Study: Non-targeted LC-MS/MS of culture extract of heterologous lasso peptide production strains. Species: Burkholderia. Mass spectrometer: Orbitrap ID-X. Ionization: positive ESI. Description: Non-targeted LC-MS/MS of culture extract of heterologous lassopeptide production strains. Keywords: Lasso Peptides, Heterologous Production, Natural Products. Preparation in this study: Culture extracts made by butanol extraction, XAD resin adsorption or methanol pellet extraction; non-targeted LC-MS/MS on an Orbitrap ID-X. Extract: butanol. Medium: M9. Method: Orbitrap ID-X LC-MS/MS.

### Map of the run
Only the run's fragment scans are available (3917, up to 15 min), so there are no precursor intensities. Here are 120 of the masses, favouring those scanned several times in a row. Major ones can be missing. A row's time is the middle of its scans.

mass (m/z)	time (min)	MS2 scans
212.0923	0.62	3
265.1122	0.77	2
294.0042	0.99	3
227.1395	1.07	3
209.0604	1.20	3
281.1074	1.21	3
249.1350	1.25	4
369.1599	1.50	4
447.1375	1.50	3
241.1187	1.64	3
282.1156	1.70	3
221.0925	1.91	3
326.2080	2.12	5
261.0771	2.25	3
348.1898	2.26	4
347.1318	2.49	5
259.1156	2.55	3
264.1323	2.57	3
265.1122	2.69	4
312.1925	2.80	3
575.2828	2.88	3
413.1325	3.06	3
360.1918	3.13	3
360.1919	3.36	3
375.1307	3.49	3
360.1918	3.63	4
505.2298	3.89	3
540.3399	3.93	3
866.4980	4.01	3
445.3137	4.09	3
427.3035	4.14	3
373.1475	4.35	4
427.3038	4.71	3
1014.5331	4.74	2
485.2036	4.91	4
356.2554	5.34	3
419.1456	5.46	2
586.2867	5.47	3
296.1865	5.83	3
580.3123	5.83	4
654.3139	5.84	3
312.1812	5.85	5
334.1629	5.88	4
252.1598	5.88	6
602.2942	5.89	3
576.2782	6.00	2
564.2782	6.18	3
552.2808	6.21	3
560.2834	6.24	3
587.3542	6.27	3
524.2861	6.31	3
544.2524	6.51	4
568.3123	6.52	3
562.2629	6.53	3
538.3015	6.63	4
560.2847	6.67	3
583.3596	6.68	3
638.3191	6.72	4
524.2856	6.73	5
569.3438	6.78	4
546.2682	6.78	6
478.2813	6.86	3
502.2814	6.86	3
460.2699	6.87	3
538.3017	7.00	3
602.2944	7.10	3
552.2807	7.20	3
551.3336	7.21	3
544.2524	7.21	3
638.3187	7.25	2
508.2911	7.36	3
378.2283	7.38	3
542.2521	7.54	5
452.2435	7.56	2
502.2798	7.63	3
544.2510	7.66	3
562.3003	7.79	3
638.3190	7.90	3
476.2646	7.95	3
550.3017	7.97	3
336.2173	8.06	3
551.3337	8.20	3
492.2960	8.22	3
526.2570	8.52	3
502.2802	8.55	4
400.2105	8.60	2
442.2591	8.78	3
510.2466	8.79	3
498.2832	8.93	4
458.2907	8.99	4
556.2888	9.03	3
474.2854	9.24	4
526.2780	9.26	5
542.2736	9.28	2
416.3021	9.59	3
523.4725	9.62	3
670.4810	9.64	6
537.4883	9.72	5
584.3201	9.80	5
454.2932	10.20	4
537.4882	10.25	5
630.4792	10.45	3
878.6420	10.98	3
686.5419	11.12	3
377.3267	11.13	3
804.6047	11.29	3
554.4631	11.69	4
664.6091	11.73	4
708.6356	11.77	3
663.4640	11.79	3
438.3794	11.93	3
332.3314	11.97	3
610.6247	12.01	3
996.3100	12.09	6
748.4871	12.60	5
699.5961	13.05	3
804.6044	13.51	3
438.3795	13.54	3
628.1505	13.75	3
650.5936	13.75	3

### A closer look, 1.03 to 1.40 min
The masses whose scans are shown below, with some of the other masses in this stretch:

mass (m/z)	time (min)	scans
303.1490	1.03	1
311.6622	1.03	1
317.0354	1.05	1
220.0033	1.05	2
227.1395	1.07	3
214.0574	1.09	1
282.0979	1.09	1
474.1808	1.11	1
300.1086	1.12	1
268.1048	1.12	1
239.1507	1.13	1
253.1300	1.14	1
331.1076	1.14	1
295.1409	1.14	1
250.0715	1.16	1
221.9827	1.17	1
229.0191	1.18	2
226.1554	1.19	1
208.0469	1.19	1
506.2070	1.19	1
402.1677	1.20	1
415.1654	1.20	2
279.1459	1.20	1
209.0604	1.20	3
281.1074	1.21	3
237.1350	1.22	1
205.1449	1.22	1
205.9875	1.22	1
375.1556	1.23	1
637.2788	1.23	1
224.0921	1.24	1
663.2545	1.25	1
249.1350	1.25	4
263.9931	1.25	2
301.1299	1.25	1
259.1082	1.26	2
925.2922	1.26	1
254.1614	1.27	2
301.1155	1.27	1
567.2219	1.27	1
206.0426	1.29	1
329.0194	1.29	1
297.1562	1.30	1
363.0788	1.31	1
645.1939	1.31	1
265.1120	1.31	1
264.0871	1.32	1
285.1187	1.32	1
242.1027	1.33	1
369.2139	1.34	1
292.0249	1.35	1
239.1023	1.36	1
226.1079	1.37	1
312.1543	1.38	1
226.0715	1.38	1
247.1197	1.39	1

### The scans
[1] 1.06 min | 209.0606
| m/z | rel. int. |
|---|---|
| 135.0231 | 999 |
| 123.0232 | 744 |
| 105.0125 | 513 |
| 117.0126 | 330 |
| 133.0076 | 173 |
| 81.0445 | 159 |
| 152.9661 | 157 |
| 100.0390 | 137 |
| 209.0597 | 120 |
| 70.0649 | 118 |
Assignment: Fragments with one fitting formula: 100.0390 C4H6NO2+, 81.0445 C4H5N2+, 70.0649 C4H8N+.

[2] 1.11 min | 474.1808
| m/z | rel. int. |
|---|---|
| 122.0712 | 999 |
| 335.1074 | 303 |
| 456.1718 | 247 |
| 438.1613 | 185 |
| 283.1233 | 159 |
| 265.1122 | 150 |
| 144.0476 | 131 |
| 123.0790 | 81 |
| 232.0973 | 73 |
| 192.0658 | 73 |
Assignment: Fragments with one fitting formula: 122.0712 C6H8N3+. Formula candidates: C22H28N5O5S+ 0.12.

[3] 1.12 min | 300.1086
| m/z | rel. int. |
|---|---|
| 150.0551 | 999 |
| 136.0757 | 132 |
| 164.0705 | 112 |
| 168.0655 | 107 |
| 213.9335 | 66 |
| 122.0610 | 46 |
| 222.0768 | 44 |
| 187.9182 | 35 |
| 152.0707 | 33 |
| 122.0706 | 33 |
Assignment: Precursor loses C5H8O4 to 168.0655. Assigned product ions: 164.0705 C9H10NO2+, 150.0551 C8H8NO2+, 136.0757 C8H10NO+. Best ion formula, uncertain: C13H18NO7+. (p = 0.68)

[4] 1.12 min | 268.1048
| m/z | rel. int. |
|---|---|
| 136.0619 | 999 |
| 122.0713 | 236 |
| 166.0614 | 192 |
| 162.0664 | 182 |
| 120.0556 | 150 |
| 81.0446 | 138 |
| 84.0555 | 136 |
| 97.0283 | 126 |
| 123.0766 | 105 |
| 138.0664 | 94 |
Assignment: Precursor loses C5H8O4 to 136.0619. Fragments: 166.0614 C7H8N3O2+, 162.0664 C8H8N3O+, 136.0619 C5H6N5+, 122.0713 C6H8N3+, 120.0556 C6H6N3+, 81.0446 C4H5N2+. [M+H]+ of C10H13N5O4; best candidate, uncertain: Adenosine, Nc1ncnc2c1ncn2C1OC(CO)C(O)C1O. (p = 0.60).
Structure candidates for C10H13N5O4 [M+H]+, most likely first: Adenosine, Nc1ncnc2c1ncn2C1OC(CO)C(O)C1O, p=60%; 2-(hydroxymethyl)-5-(2-imino-1H-purin-9-yl)oxolane-3,4-diol, N=c1nc2c(c[nH]1)ncn2C1OC(CO)C(O)C1O, p=3%; not listed, p=37%

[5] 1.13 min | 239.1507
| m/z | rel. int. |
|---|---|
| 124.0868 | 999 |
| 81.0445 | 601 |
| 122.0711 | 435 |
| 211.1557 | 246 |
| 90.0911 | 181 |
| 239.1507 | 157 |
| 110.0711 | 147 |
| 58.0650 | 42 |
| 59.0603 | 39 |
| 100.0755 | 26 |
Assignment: Assigned ions: 124.0868 C6H10N3+, 81.0445 C4H5N2+. The ion is C11H19N4O2+. (p = 0.97)

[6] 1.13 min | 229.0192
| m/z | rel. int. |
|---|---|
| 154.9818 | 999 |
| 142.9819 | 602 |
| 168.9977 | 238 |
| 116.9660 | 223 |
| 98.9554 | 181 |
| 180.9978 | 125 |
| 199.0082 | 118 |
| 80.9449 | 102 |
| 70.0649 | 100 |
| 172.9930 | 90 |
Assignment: Precursor loses CH2O to 199.0082, C2H4O2 to 168.9977.

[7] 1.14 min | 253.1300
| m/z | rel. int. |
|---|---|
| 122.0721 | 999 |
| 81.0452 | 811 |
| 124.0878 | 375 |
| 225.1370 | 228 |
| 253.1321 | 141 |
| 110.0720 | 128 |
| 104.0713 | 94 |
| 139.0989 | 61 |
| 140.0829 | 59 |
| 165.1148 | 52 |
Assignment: Precursor loses C5H7NO3 to 124.0878. Peaks explained: 122.0721 C6H8N3+, 110.0720 C5H8N3+, 104.0713 C4H10NO2+, 81.0452 C4H5N2+. Best ion formula, uncertain: C11H17N4O3+. (p = 0.53)

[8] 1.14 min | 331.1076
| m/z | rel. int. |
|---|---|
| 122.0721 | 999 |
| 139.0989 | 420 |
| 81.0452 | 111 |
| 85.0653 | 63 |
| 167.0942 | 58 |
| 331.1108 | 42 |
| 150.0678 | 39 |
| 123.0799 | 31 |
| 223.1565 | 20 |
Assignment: Assigned ions: 122.0721 C6H8N3+, 85.0653 C5H9O+, 81.0452 C4H5N2+. C12H19N4O5S+; most likely C12H18N4O5S as [M+H]+. No structure assigned. (p = 0.95).
Structure candidates for C12H18N4O5S [M+H]+, most likely first: CC(=C(CCO)S(=O)(=O)O)N(C=O)Cc1cnc(C)nc1N, p=34%; not listed, p=66%

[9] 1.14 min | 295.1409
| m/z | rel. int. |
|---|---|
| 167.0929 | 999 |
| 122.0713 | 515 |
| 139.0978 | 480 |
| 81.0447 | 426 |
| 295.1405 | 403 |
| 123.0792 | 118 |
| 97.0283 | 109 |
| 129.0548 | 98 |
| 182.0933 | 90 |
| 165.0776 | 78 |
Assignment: Fragments with one fitting formula: 139.0978 C6H11N4+, 129.0548 C6H9O3+, 122.0713 C6H8N3+, 97.0283 C5H5O2+, 81.0447 C4H5N2+. Formula candidates: C13H19N4O4+ 0.44.

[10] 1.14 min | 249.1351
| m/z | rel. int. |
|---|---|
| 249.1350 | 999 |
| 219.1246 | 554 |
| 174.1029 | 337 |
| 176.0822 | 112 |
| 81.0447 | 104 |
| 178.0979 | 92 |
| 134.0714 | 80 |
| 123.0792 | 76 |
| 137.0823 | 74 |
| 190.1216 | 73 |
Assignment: Best ion formula, uncertain: C12H17N4O2+. (p = 0.79)

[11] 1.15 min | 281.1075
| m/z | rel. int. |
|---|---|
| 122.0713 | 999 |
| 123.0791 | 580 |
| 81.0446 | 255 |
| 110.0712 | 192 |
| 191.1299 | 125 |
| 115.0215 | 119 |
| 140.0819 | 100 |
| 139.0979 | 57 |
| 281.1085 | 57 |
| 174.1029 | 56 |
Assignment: C12H17N4O2S+; most likely C12H16N4O2S as [M+H]+. No structure assigned. (p = 0.73). Class: Diazines. A better scan would help confirm this.
Structure candidates for C12H16N4O2S [M+H]+, most likely first: Cc1ncc(Cn2c(C)c(CCO)sc2=O)c(N)n1, p=26%; not listed, p=74%

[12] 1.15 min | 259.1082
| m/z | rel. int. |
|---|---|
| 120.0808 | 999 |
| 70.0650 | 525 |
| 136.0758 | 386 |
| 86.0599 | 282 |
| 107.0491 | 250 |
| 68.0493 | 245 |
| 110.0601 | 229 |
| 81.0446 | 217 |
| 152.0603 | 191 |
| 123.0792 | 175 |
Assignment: Assigned product ions: 120.0808 C8H10N+, 70.0650 C4H8N+. The ion is C14H15N2O3+. (p = 1.00)

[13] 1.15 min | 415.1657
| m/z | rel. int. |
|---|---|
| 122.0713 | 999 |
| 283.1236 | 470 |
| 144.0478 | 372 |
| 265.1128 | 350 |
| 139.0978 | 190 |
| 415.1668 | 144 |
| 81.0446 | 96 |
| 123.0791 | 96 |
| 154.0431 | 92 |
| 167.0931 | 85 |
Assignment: Precursor loses C5H8O4 to 283.1236. Fragments with one fitting formula: 139.0978 C6H11N4+, 122.0713 C6H8N3+, 81.0446 C4H5N2+. Formula candidates: C17H27N4O6S+ 0.12.

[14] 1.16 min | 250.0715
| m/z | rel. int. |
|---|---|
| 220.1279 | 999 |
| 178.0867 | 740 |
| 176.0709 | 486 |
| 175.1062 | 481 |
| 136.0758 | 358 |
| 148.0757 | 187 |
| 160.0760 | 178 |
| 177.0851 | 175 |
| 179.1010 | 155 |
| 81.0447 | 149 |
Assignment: Precursor loses C2H2O3 to 176.0709. Fragments with one fitting formula: 136.0758 C8H10NO+, 81.0447 C4H5N2+. Commonly read as 136.0758 (tyrosine immonium), though other structures fit.

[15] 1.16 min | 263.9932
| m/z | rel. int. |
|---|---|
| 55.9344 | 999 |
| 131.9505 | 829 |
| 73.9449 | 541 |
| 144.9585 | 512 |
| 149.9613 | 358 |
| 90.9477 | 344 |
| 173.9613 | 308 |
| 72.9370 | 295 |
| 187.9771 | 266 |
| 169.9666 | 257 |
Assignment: Reads as inorganic or metal-containing ion. (p = 0.80)

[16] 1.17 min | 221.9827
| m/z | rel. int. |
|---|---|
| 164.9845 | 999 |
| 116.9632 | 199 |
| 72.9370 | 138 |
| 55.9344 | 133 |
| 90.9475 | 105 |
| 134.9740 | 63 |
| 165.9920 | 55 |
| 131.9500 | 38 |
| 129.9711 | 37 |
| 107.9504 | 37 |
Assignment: Reads as inorganic or metal-containing ion. (p = 0.80)

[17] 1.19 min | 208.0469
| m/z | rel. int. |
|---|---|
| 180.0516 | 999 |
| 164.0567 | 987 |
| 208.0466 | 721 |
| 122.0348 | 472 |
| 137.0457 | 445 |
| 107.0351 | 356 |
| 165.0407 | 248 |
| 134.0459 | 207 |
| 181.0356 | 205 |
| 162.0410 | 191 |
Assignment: Fragment formulas: 180.0516 C6H6N5O2+, 164.0567 C6H6N5O+, 122.0348 C5H4N3O+. C7H6N5O3+; most likely C7H5N5O3 as [M+H]+. No structure assigned. (p = 0.99).
Structure candidates for C7H5N5O3 [M+H]+, most likely first: Pterin-6-carboxylic acid, N=c1nc(O)c2nc(C(=O)O)cnc2[nH]1, p=23%; not listed, p=77%

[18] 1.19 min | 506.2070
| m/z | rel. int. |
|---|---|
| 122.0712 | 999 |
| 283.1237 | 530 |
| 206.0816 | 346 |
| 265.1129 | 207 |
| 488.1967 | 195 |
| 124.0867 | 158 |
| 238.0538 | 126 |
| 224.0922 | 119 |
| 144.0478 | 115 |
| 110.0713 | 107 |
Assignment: Precursor loses H2O to 488.1967. Fragments with one fitting formula: 124.0867 C6H10N3+, 122.0712 C6H8N3+, 110.0713 C5H8N3+. Formula candidates: C23H32N5O6S+ 0.13.

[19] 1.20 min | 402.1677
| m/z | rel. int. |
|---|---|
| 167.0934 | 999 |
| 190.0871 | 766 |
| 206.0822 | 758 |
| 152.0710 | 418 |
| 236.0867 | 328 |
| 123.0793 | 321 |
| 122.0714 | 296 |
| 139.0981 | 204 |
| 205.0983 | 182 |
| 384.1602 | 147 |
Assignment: Fragments with one fitting formula: 152.0710 C8H10NO2+, 122.0714 C6H8N3+.

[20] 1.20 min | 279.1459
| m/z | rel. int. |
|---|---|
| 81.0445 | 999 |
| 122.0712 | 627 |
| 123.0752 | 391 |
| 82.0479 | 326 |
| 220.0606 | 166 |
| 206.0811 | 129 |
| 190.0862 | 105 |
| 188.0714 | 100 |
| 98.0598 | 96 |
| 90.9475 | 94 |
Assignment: Best ion formula, uncertain: C13H19N4O3+. (p = 0.57)

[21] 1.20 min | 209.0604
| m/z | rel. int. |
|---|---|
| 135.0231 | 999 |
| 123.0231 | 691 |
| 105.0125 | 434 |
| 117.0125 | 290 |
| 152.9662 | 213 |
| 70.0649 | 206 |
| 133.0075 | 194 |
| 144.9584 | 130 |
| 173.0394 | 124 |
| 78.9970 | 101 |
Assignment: Precursor loses 2 H2O to 173.0394. Fragments with one fitting formula: 70.0649 C4H8N+. Commonly read as 70.0649 (proline immonium), though other structures fit.

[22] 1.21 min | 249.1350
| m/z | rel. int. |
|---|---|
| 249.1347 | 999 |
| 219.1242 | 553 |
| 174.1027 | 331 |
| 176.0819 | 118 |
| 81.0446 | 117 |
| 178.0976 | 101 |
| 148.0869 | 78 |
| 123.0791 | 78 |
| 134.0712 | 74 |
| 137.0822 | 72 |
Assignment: Best ion formula, uncertain: C12H17N4O2+. (p = 0.79)

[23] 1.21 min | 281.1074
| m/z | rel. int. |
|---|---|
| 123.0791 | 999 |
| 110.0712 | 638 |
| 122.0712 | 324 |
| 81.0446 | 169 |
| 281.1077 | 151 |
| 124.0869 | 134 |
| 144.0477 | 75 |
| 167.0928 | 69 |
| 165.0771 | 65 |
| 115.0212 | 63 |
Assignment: C12H17N4O2S+; most likely C12H16N4O2S as [M+H]+. No structure assigned. (p = 0.81). Class: Diazines. A better scan would help confirm this.
Structure candidates for C12H16N4O2S [M+H]+, most likely first: Cc1ncc(Cn2c(C)c(CCO)sc2=O)c(N)n1, p=29%; not listed, p=71%

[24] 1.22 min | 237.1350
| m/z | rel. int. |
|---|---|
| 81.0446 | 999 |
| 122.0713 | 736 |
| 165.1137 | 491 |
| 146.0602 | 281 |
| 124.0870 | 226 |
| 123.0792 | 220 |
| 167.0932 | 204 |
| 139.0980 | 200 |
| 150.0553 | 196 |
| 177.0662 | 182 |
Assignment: Assigned ions: 165.1137 C8H13N4+, 122.0713 C6H8N3+, 81.0446 C4H5N2+. C11H17N4O2+; most likely C11H16N4O2 as [M+H]+. No structure assigned. (p = 0.95) Class: Diazines.

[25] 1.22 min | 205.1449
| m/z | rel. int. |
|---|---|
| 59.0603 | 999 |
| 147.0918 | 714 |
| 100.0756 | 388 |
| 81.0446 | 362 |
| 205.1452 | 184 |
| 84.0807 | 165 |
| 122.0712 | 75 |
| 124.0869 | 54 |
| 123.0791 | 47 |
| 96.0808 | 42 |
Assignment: Assigned product ions: 147.0918 C9H11N2+, 84.0807 C5H10N+, 81.0446 C4H5N2+, 59.0603 C2H7N2+. Best ion formula, uncertain: C11H17N4+. (p = 0.56).
Structure candidates for C11H16N4 [M+H]+, most likely first: N'-[N'-(2-phenylethyl)carbamimidoyl]ethanimidamide, CC(N)=NC(N)=NCCc1ccccc1, p=10%; not listed, p=90%

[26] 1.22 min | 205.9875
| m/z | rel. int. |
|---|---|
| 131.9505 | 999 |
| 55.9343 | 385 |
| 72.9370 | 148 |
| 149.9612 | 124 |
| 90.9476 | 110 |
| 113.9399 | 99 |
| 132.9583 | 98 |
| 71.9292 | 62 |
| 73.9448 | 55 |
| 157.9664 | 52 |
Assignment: Reads as inorganic or metal-containing ion. (p = 0.80)

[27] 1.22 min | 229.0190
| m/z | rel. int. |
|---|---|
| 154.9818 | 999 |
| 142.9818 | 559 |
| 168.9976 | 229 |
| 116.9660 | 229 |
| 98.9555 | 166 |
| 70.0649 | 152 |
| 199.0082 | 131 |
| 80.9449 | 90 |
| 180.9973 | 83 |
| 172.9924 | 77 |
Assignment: Precursor loses CH2O to 199.0082, C2H4O2 to 168.9976.

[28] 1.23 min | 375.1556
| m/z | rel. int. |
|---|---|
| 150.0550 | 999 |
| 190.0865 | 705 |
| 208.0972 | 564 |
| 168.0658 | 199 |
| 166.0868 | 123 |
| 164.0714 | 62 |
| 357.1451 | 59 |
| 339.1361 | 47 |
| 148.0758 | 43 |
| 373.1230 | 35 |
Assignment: Assigned product ions: 190.0865 C11H12NO2+, 150.0550 C8H8NO2+. C19H23N2O6+; most likely C19H22N2O6 as [M+H]+. No structure assigned. (p = 0.78)

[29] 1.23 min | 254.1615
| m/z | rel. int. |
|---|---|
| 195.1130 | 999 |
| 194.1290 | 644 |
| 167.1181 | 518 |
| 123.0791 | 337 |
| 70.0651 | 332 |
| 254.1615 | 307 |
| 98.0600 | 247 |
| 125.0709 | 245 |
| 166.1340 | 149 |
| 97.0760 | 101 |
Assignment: Comes out with scan 24, and together they fit one molecule, C11H16N4O2, as [M+H]+ there and [M+NH4]+ here. So this ion is probably C11H20N5O2+.

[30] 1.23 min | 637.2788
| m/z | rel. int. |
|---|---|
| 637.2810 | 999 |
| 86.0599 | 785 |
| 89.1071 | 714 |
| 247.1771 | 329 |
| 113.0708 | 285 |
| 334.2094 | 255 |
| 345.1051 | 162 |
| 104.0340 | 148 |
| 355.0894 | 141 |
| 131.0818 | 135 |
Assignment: Fragment formulas: 247.1771 C10H23N4O3+, 89.1071 C4H13N2+, 86.0599 C4H8NO+. [M+H]+ of C23H40N8O13; a weak lead is Malleobactin A, NCCCCNC(=O)C(CCCN(O)C=O)NC(=O)C(CO)NC(=O)C(NC(=O)C(CCC[N+](=O)[O-])NC=O)C(O)C(=O)O or something close to it. (p = 0.52).
Structure candidates for C23H40N8O13 [M+H]+, most likely first: Malleobactin A, NCCCCNC(=O)C(CCCN(O)C=O)NC(=O)C(CO)NC(=O)C(NC(=O)C(CCC[N+](=O)[O-])NC=O)C(O)C(=O)O, p=37%; not listed, p=63%

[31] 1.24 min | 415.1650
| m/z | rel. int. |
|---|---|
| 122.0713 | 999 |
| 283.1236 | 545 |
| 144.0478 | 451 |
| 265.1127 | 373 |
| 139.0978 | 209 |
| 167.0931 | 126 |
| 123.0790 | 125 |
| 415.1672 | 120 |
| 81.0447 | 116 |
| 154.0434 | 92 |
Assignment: Fragments with one fitting formula: 139.0978 C6H11N4+, 122.0713 C6H8N3+, 81.0447 C4H5N2+. Formula candidates: C17H27N4O6S+ 0.11.

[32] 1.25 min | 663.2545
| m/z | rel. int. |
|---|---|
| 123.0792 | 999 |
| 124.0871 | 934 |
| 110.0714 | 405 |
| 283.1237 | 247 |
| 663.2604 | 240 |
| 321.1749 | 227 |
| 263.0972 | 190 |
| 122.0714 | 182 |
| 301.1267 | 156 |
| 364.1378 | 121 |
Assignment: Fragments with one fitting formula: 124.0871 C6H10N3+, 122.0714 C6H8N3+, 110.0714 C5H8N3+. Commonly read as 110.0714 (histidine immonium), though other structures fit. Formula candidates: C27H43N4O13S+ 0.20.

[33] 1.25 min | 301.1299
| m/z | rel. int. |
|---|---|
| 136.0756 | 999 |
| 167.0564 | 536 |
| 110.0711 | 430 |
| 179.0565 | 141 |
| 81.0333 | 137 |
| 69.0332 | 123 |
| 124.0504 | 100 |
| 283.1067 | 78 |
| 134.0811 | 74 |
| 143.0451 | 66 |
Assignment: C15H17N4O3+; most likely C15H16N4O3 as [M+H]+. No structure assigned. A better scan would help confirm this. (p = 0.84).
Structure candidates, most likely first: O=C1NC(Cc2cnc[nH]2)C(=O)NC1Cc1ccc(O)cc1 as [M+H]+ (in silico), p=17%; YH dipeptide, NC(Cc1ccc(O)cc1)C(=O)NC(Cc1cnc[nH]1)C(=O)O as [M+H-H2O]+, p=5%; not listed, p=78%

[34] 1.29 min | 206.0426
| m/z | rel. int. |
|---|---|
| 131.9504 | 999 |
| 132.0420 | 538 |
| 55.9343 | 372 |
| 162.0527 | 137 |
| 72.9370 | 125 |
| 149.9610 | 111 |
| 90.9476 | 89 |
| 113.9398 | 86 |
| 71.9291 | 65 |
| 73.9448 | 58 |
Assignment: Reads as inorganic or metal-containing ion. (p = 0.80)

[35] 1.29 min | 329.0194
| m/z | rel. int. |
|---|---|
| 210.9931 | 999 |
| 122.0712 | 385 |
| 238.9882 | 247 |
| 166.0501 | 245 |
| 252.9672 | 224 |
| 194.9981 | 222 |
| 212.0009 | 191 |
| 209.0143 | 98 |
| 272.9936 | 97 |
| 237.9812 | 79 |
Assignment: Fragments with one fitting formula: 122.0712 C6H8N3+. Formula candidates: C10H9N4O7S+ 0.38.

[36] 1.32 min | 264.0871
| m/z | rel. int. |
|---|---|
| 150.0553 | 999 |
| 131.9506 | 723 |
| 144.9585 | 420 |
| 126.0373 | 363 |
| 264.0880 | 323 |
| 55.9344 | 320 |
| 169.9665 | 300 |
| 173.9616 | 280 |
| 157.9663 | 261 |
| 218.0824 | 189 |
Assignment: C13H14NO5+; most likely C13H13NO5 as [M+H]+. No structure assigned. Some main peaks are unassigned, so the spectrum may be mixed.

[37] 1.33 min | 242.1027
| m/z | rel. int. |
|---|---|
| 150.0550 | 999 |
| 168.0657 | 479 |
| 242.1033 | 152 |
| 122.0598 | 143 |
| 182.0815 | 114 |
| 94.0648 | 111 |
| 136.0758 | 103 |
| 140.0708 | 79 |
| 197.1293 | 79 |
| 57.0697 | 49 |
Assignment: Peaks explained: 182.0815 C9H12NO3+, 168.0657 C8H10NO3+, 150.0550 C8H8NO2+, 136.0758 C8H10NO+, 122.0598 C7H8NO+, 94.0648 C6H8N+. C11H16NO5+; most likely C11H15NO5 as [M+H]+. No structure assigned. (p = 0.90)

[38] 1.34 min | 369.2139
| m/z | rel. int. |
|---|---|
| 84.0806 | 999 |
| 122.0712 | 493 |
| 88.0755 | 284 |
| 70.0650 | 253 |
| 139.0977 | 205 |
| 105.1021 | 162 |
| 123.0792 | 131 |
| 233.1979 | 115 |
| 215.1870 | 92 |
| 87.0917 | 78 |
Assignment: Formula candidates: C17H29N4O5+ 0.81. The first would be C17H28N4O5 as [M+H]+. Assuming C17H29N4O5+: assigned ions: 122.0712 C6H8N3+, 88.0755 C4H10NO+, 84.0806 C5H10N+, 70.0650 C4H8N+.

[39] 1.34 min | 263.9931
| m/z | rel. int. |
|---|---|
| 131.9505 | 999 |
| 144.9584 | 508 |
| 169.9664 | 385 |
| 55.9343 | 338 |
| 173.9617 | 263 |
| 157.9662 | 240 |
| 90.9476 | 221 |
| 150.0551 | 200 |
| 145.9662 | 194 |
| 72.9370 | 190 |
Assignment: Reads as inorganic or metal-containing ion. (p = 0.80)

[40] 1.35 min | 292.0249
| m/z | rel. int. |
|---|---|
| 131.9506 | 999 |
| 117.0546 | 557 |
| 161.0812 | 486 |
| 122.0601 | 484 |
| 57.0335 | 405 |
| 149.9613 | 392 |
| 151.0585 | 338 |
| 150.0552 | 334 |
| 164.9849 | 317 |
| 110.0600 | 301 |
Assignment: Reads as inorganic or metal-containing ion. A better scan would help confirm this. (p = 0.78)

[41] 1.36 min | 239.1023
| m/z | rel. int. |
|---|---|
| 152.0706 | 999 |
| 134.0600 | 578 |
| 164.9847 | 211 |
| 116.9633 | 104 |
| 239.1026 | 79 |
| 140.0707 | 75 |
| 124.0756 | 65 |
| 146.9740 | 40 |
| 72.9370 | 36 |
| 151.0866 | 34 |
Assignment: Fragments with one fitting formula: 152.0706 C8H10NO2+, 140.0707 C7H10NO2+, 124.0756 C7H10NO+. Formula candidates: C11H15N2O4+ 0.09.

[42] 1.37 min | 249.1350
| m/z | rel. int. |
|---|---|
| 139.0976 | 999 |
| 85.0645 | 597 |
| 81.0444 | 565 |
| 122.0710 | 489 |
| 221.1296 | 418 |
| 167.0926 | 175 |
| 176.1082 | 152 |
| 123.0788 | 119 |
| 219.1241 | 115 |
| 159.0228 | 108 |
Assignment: Precursor loses CH2O to 219.1241. [M+H]+ of C12H16N4O2; a weak lead is Histidylproline diketopiperazine, O=C1NC(Cc2cnc[nH]2)C(=O)N2CCCCC12 or something close to it. A better scan would help confirm this. (p = 0.63)

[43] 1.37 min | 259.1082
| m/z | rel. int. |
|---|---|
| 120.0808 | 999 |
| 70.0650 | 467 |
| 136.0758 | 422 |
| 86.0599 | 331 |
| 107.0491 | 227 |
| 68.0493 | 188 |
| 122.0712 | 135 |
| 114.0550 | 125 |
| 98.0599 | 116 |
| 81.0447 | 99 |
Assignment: Assigned product ions: 136.0758 C8H10NO+, 120.0808 C8H10N+, 86.0599 C4H8NO+, 70.0650 C4H8N+. The ion is C14H15N2O3+. (p = 1.00)

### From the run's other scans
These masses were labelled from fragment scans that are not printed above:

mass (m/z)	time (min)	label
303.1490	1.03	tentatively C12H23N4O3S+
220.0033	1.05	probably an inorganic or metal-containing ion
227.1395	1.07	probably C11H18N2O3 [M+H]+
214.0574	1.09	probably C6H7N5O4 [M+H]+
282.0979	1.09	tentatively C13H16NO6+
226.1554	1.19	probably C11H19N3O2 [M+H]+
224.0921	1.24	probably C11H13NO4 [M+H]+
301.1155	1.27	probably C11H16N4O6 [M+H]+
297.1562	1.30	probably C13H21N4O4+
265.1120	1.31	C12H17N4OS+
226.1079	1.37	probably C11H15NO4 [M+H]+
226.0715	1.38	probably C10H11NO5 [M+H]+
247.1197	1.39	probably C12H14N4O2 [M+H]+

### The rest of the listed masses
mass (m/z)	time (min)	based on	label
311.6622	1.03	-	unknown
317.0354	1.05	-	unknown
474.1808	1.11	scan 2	unknown
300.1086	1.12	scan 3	tentatively C13H18NO7+
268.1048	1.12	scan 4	tentatively Adenosine, C10H13N5O4 [M+H]+
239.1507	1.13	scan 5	C11H19N4O2+
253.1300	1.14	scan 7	tentatively C11H17N4O3+
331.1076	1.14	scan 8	probably C12H18N4O5S [M+H]+
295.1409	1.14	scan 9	unknown
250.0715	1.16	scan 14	unknown
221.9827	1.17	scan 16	probably an inorganic or metal-containing ion
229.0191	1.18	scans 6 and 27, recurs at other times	unknown (perhaps background, or a peak's tail)
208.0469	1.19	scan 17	probably C7H5N5O3 [M+H]+
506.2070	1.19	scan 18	unknown
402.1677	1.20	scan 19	unknown
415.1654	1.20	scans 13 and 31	unknown
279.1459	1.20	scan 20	tentatively C13H19N4O3+
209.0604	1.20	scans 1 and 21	unknown
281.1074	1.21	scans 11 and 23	probably C12H16N4O2S [M+H]+
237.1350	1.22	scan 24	probably C11H16N4O2 [M+H]+
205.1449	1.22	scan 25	tentatively C11H17N4+
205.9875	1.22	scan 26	probably an inorganic or metal-containing ion
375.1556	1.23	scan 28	probably C19H22N2O6 [M+H]+
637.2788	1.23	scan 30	tentatively Malleobactin A or an isomer, C23H40N8O13 [M+H]+
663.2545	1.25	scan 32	unknown
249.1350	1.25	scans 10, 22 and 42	tentatively Histidylproline diketopiperazine or an isomer, C12H16N4O2 [M+H]+
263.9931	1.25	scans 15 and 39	probably an inorganic or metal-containing ion
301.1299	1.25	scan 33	probably C15H16N4O3 [M+H]+
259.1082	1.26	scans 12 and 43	C14H15N2O3+
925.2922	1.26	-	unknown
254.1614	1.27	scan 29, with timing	probably [M+NH4]+ of the molecule that gives 237.1350 (C11H16N4O2)
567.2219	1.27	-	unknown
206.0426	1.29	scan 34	probably an inorganic or metal-containing ion
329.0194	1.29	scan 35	unknown
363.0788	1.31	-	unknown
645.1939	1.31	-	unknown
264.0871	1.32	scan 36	probably C13H13NO5 [M+H]+ (the spectrum may be mixed)
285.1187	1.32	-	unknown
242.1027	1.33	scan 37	probably C11H15NO5 [M+H]+
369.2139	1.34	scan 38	unknown
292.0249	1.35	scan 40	probably an inorganic or metal-containing ion
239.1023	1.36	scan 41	unknown
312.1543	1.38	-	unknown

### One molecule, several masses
- At 1.22 min, 2 masses probably come from one molecule, C11H16N4O2: 237.1350 [M+H]+ and 254.1614 [M+NH4]+.